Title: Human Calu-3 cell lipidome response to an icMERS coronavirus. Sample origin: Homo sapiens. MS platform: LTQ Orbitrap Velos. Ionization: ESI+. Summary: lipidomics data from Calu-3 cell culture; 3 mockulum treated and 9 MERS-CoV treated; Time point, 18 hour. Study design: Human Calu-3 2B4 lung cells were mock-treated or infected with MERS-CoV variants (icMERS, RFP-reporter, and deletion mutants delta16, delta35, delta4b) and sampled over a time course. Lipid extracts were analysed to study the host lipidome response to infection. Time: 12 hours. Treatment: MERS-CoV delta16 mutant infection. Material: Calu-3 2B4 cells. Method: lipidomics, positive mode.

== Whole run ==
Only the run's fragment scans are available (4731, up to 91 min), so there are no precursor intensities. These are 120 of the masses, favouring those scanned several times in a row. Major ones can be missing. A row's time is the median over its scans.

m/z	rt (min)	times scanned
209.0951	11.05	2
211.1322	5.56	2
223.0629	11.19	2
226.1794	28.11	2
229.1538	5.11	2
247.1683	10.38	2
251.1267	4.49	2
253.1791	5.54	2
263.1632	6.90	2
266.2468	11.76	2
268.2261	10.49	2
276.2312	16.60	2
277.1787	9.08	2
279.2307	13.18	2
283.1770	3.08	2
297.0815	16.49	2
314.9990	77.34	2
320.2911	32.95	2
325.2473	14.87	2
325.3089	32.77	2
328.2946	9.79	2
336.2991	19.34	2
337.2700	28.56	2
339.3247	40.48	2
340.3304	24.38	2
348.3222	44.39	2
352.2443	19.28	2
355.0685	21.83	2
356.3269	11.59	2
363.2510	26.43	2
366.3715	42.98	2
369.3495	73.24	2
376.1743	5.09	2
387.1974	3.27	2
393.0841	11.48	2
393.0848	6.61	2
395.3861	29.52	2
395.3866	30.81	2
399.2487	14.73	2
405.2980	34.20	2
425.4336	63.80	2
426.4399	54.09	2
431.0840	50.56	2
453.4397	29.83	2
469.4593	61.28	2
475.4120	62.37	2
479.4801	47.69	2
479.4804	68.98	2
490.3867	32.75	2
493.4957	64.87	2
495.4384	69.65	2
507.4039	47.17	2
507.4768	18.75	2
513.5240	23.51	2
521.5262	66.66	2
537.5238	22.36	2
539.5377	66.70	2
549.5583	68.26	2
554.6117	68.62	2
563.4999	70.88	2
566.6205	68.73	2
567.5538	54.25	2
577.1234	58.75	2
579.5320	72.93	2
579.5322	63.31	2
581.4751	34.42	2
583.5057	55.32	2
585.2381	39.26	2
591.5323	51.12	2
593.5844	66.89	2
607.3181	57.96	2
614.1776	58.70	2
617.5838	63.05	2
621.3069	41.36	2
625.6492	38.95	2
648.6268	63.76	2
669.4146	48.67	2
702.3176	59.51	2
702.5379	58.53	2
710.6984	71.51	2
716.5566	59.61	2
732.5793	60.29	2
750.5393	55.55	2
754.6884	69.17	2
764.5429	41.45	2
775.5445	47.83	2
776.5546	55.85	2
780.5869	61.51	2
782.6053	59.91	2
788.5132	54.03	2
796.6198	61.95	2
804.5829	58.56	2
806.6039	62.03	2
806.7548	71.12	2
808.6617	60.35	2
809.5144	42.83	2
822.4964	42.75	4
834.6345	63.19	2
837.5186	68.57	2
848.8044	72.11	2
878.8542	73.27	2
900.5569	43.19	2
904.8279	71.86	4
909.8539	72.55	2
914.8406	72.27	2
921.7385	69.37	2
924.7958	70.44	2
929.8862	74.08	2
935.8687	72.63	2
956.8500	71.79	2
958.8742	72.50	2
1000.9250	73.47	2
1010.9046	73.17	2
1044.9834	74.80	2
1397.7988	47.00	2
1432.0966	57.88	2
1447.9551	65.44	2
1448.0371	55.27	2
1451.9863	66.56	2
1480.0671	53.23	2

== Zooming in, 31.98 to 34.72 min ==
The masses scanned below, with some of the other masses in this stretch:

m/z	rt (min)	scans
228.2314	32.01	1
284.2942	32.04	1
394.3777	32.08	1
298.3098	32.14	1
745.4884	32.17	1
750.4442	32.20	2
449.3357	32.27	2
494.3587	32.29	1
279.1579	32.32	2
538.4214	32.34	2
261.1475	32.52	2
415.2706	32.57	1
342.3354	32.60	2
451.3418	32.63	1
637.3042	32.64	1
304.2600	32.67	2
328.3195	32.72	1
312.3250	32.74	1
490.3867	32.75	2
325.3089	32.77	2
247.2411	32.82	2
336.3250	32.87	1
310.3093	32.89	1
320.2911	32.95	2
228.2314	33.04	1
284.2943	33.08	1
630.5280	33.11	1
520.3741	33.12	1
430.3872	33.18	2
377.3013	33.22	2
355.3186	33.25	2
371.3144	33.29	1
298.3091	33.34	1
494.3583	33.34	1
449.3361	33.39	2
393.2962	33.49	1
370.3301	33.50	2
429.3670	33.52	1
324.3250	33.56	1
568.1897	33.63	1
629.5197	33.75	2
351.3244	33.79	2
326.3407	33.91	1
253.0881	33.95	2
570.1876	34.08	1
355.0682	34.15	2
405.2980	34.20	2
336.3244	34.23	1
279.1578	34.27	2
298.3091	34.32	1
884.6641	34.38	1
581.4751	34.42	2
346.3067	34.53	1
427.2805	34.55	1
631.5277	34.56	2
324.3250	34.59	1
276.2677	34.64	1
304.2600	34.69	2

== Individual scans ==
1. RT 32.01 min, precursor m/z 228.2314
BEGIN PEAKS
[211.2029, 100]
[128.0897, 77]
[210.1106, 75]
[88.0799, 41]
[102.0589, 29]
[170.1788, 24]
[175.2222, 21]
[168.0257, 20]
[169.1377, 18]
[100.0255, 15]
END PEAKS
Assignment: Ion formula probably C14H30NO+. Much of the strong signal is not assigned to this ion.

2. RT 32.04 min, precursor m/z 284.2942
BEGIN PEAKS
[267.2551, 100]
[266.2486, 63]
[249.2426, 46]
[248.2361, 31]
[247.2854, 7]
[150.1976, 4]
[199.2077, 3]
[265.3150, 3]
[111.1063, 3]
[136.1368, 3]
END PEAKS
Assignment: The ion is C18H38NO+. A better scan would help confirm this. Much of the strong signal is not assigned to this ion.

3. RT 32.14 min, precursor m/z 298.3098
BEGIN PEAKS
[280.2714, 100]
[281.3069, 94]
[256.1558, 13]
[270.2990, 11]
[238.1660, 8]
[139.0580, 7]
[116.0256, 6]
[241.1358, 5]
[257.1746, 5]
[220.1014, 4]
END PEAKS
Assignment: Ion formula probably C19H40NO+. A better scan would help confirm this.

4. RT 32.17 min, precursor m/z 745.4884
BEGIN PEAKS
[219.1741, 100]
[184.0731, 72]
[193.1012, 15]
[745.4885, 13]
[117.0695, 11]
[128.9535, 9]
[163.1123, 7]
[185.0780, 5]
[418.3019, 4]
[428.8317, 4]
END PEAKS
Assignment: Small ions: 163.1123 C11H15O+, 117.0695 C9H9+.

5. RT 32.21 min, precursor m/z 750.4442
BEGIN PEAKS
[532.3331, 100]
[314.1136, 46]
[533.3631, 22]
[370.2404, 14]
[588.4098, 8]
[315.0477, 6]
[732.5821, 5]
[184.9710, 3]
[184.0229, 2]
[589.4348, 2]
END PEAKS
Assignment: C44H61N3NaO6+; most likely C44H61N3O6 as [M+Na]+. No structure assigned. A better scan would help confirm this.
Peak formulas, by exact mass: 533.3631: C35H49O4+; 370.2404: C26H30N2+•
Candidates for C44H61N3O6 [M+Na]+, with the chance of each: CC(C)(C)c1cc(Cn2c(=O)n(Cc3cc(C(C)(C)C)c(O)c(C(C)(C)C)c3)c(=O)n(Cc3cc(C(C)(C)C)c(O)c(C(C)(C)C)c3)c2=O)ccc1O 0.17; none of these 0.83

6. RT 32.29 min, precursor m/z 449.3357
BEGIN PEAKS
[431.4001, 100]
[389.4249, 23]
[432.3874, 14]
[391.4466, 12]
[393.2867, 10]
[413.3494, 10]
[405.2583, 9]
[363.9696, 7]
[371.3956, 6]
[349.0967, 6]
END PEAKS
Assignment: Ion formula probably C26H45N2O4+. A better scan would help confirm this. Much of the strong signal is not assigned to this ion.

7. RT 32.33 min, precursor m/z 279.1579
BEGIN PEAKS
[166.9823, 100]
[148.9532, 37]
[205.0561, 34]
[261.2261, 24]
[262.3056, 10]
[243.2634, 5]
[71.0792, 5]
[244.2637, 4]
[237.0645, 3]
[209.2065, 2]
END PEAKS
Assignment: Ion formula probably C16H23O4+. Much of the strong signal is not assigned to this ion.

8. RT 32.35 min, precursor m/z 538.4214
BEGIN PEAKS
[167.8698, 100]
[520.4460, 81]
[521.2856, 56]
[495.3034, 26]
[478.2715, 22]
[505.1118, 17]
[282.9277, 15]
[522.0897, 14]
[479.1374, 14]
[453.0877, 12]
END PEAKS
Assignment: The ion is C28H61NO6P+. A better scan would help confirm this.

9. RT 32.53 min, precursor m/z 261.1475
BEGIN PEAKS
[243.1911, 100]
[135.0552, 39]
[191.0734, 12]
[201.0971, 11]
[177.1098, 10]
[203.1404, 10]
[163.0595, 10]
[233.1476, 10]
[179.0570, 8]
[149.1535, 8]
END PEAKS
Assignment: Ion formula probably C16H21O3+. A better scan would help confirm this. Much of the strong signal is not assigned to this ion.

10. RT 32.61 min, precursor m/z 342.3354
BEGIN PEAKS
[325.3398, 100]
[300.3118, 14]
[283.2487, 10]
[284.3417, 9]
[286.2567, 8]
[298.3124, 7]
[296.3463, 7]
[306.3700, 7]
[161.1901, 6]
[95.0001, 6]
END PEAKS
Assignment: Ion formula probably C21H44NO2+. Much of the strong signal is not assigned to this ion.

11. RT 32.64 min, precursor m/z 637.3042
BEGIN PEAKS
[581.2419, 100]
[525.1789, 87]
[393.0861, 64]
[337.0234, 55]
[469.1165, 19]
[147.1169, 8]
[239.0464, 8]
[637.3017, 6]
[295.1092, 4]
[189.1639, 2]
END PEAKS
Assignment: Ion formula probably C33H51O8P2+.
Peak formulas, by exact mass: 637.3017: precursor; 581.2419: C29H43O8P2+; 525.1789: C25H35O8P2+; 469.1165: C21H27O8P2+; 393.0861: C15H23O8P2+; 337.0234: C11H15O8P2+; 239.0464: C11H12O4P+; 147.1169: C11H15+
Candidates for C33H50O8P2 [M+H]+, with the chance of each: CC(C)(C)c1ccc(OP2(=O)OCC3(CO2)COP(=O)(Oc2ccc(C(C)(C)C)cc2C(C)(C)C)OC3)c(C(C)(C)C)c1 0.28; none of these 0.72

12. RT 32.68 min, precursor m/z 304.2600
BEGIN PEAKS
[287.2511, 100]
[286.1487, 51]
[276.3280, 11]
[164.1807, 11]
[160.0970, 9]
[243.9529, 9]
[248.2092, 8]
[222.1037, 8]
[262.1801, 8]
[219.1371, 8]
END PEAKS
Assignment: The ion is C18H35NNaO+. Another ion of the same compound would help confirm this. Much of the strong signal is not assigned to this ion.

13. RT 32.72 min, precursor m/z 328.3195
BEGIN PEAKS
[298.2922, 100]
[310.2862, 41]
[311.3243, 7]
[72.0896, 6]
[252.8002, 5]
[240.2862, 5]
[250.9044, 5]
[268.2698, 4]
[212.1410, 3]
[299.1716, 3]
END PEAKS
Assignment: Ion formula probably C20H42NO2+. A better scan would help confirm this. Much of the strong signal is not assigned to this ion.

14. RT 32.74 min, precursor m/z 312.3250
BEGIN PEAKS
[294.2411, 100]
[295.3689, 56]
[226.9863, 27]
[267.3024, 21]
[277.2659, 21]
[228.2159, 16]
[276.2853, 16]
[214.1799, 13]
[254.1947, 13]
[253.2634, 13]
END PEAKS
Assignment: Ion formula probably C20H42NO+. A better scan would help confirm this.

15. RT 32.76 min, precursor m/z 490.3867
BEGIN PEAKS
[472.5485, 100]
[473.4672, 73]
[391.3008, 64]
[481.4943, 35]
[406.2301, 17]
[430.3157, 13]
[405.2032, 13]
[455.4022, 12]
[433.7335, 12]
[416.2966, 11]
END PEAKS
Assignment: Ion formula probably C30H52NO4+. Much of the strong signal is not assigned to this ion.

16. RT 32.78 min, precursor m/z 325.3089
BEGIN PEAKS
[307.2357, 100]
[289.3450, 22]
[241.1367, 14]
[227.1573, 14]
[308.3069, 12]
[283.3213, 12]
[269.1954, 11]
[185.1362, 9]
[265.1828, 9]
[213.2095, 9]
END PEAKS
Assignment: Ion formula probably C21H41O2+. A better scan would help confirm this. Much of the strong signal is not assigned to this ion.

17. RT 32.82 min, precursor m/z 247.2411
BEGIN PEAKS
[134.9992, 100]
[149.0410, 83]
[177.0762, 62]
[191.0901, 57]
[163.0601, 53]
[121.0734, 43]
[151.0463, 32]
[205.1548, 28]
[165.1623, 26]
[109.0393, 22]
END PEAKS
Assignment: The ion is C18H31+. A better scan would help confirm this. Much of the strong signal is not assigned to this ion.

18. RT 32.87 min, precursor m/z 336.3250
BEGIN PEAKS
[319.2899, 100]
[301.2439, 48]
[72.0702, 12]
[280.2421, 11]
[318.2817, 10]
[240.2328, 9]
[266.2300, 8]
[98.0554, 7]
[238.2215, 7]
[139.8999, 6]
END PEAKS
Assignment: Ion formula probably C22H42NO+. A better scan would help confirm this.

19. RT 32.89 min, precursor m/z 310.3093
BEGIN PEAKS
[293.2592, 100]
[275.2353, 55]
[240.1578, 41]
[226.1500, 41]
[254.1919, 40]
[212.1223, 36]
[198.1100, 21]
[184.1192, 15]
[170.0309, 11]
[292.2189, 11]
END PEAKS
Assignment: Ion formula probably C20H40NO+. A better scan would help confirm this. Much of the strong signal is not assigned to this ion.

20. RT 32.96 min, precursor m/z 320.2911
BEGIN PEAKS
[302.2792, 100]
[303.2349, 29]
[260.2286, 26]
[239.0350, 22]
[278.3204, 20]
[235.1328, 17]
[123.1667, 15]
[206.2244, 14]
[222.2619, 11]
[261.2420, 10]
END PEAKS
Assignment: The ion is C19H39NNaO+. Another ion of the same compound would help confirm this. Much of the strong signal is not assigned to this ion.

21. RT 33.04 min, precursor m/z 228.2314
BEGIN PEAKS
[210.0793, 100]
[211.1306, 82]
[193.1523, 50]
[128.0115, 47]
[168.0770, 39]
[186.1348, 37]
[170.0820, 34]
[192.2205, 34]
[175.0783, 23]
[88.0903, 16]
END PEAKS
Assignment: Ion formula probably C14H30NO+. A better scan would help confirm this. Much of the strong signal is not assigned to this ion.

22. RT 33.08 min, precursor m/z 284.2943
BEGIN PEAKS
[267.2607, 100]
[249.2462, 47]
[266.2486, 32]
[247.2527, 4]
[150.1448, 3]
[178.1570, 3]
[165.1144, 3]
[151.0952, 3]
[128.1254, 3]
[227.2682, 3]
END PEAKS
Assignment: Ion formula probably C18H38NO+. A better scan would help confirm this. Much of the strong signal is not assigned to this ion.

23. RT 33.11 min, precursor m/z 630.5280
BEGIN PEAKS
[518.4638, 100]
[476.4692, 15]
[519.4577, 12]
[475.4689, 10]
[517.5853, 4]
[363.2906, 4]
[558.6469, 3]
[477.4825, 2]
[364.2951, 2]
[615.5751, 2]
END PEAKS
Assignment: Likely inorganic or metal-containing ion. A better scan would help confirm this.

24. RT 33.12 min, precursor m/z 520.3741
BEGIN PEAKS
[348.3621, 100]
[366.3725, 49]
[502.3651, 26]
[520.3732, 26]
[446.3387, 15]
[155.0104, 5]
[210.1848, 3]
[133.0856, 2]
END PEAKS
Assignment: Likely the lipid LPC O-19:2 (C27H54NO6P, [M+H]+).
Peak formulas, by exact mass: 520.3732: precursor; 502.3651: C27H53NO5P+; 446.3387: C24H49NO4P+; 366.3725: C24H48NO+; 348.3621: C24H46N+; 155.0104: C3H8O5P+

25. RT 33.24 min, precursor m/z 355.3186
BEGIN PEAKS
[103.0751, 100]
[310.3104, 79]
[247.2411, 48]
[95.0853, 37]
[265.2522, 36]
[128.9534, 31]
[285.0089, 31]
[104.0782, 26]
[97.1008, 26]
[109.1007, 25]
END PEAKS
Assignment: Ion formula probably C22H43O3+.
Peak formulas, by exact mass: 265.2522: C18H33O+; 109.1007: C8H13+; 103.0751: C5H11O2+; 97.1008: C7H13+; 95.0853: C7H11+
Candidates for C22H42O3 [M+H]+, with the chance of each: 2-hydroxybutyl (Z)-octadec-9-enoate, CCCCCCCCC=CCCCCCCCC(=O)OCC(O)CC 0.07; (3-hydroxy-2-methylpropyl) (E)-octadec-9-enoate, CCCCCCCCC=CCCCCCCCC(=O)OCC(C)CO 0.06; 1-hydroxybutan-2-yl (Z)-octadec-9-enoate, CCCCCCCCC=CCCCCCCCC(=O)OC(CC)CO 0.05; 2-hydroxybutyl (Z)-octadec-11-enoate, CCCCCCC=CCCCCCCCCCC(=O)OCC(O)CC 0.04; 2-hydroxybutyl (Z)-octadec-6-enoate, CCCCCCCCCCCC=CCCCCC(=O)OCC(O)CC 0.04; none of these 0.74

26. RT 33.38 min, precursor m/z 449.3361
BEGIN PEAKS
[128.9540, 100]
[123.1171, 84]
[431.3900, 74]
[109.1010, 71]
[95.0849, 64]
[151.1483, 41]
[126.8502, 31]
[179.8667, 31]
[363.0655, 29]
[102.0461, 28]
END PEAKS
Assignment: Ion formula probably C26H45N2O4+. A better scan would help confirm this.

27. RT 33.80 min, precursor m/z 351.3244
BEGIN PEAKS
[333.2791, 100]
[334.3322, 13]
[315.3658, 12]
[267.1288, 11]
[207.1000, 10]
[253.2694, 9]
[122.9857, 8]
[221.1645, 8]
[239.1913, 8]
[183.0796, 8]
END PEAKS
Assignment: The ion is C23H43O2+. A better scan would help confirm this. Much of the strong signal is not assigned to this ion.

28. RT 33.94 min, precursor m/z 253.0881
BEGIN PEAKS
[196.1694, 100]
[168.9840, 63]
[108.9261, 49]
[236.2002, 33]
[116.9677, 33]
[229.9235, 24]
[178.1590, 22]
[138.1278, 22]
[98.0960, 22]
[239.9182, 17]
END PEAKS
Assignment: No annotation.

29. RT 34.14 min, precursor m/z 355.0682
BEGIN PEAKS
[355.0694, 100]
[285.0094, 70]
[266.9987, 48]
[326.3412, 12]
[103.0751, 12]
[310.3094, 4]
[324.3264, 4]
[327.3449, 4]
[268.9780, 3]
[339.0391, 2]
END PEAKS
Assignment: Likely siloxane background ion.

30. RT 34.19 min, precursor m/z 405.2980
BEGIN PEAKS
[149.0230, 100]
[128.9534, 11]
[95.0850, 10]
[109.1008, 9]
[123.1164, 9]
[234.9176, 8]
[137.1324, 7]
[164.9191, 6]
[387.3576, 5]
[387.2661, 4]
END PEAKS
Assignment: Ion formula probably C25H41O4+. A better scan would help confirm this.
Peak formulas, by exact mass: 149.0230: C8H5O3+; 137.1324: C10H17+; 123.1164: C9H15+; 109.1008: C8H13+; 95.0850: C7H11+

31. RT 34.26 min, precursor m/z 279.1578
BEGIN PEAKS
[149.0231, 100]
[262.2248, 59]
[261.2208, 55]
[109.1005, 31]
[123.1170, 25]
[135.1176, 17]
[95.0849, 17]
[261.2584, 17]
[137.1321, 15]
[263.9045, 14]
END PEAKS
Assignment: The ion is C16H23O4+. A better scan would help confirm this.

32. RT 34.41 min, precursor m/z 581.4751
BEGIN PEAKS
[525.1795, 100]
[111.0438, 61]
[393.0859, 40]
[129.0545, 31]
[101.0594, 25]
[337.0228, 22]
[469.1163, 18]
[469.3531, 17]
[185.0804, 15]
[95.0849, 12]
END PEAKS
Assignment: Small ions: 129.0545 C6H9O3+, 111.0438 C6H7O2+, 101.0594 C5H9O2+, 95.0849 C7H11+.

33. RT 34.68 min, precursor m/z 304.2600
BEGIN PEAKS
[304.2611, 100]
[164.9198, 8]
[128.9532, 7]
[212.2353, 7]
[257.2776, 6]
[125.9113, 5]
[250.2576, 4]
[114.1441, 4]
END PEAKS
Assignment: Ion formula probably C18H35NNaO+. Another ion of the same compound would help confirm this.

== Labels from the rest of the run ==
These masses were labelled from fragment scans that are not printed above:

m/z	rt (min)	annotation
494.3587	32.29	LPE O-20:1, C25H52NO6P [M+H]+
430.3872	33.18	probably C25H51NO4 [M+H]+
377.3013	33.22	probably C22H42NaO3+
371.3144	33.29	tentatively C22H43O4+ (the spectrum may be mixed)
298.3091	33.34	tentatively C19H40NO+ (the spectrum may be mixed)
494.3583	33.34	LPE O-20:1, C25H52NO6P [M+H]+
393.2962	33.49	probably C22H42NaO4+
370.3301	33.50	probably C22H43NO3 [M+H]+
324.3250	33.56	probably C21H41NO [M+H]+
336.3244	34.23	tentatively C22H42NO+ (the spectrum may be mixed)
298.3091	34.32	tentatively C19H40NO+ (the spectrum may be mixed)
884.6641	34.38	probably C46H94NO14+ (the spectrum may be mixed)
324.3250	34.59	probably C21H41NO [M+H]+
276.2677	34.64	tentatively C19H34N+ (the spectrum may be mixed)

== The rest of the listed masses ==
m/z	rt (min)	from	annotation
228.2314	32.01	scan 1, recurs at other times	tentatively C14H30NO+ (the spectrum may be mixed) (perhaps background, or a peak's tail)
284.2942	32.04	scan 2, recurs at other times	probably C18H38NO+ (the spectrum may be mixed) (perhaps background, or a peak's tail)
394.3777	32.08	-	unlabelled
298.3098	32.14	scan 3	tentatively C19H40NO+
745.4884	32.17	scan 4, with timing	probably [M+NH4]+ of the molecule that gives 750.4442 (C44H61N3O6)
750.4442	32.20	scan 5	probably C44H61N3O6 [M+Na]+
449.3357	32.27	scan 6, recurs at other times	tentatively C26H45N2O4+ (the spectrum may be mixed) (perhaps background, or a peak's tail)
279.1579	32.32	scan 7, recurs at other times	tentatively C16H23O4+ (the spectrum may be mixed) (perhaps background, or a peak's tail)
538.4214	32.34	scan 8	probably C28H61NO6P+
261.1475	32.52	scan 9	tentatively C16H21O3+ (the spectrum may be mixed)
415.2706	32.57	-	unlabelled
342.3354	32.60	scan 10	tentatively C21H44NO2+ (the spectrum may be mixed)
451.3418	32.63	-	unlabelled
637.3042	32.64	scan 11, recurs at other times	tentatively C33H51O8P2+ (perhaps background, or a peak's tail)
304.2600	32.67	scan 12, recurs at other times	probably C18H35NNaO+ (the spectrum may be mixed) (perhaps background, or a peak's tail)
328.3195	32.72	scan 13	tentatively C20H42NO2+ (the spectrum may be mixed)
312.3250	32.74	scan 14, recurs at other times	tentatively C20H42NO+ (perhaps background, or a peak's tail)
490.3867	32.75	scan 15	tentatively C30H52NO4+ (the spectrum may be mixed)
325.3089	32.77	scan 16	tentatively C21H41O2+ (the spectrum may be mixed)
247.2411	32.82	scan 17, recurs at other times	probably C18H31+ (the spectrum may be mixed) (perhaps background, or a peak's tail)
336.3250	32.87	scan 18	tentatively C22H42NO+
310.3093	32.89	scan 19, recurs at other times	tentatively C20H40NO+ (the spectrum may be mixed) (perhaps background, or a peak's tail)
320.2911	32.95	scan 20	probably C19H39NNaO+ (the spectrum may be mixed)
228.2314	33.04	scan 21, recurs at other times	tentatively C14H30NO+ (the spectrum may be mixed) (perhaps background, or a peak's tail)
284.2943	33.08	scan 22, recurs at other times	tentatively C18H38NO+ (the spectrum may be mixed) (perhaps background, or a peak's tail)
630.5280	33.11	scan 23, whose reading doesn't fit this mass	unlabelled
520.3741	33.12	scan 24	likely LPC O-19:2, C27H54NO6P [M+H]+
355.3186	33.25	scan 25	tentatively C22H43O3+
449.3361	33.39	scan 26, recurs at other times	tentatively C26H45N2O4+ (perhaps background, or a peak's tail)
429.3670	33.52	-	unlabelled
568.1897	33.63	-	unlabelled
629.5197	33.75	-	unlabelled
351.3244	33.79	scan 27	probably C23H43O2+ (the spectrum may be mixed)
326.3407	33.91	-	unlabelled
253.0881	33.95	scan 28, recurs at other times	unlabelled (perhaps background, or a peak's tail)
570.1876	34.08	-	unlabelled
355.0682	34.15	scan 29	probably a siloxane background ion
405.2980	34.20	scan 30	tentatively C25H41O4+
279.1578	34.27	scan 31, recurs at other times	probably C16H23O4+ (perhaps background, or a peak's tail)
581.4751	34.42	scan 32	unlabelled
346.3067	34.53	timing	probably [M+Na]+ of the molecule that gives 324.3250 (C21H41NO)
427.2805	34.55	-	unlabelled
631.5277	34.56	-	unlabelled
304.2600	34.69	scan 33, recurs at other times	tentatively C18H35NNaO+ (perhaps background, or a peak's tail)

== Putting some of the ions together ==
- At 32.20 min, 2 masses probably come from one molecule, C44H61N3O6: 750.4442 [M+Na]+ and 745.4884 [M+NH4]+.
- At 34.59 min, 2 masses probably come from one molecule, C21H41NO: 324.3250 [M+H]+ and 346.3067 [M+Na]+.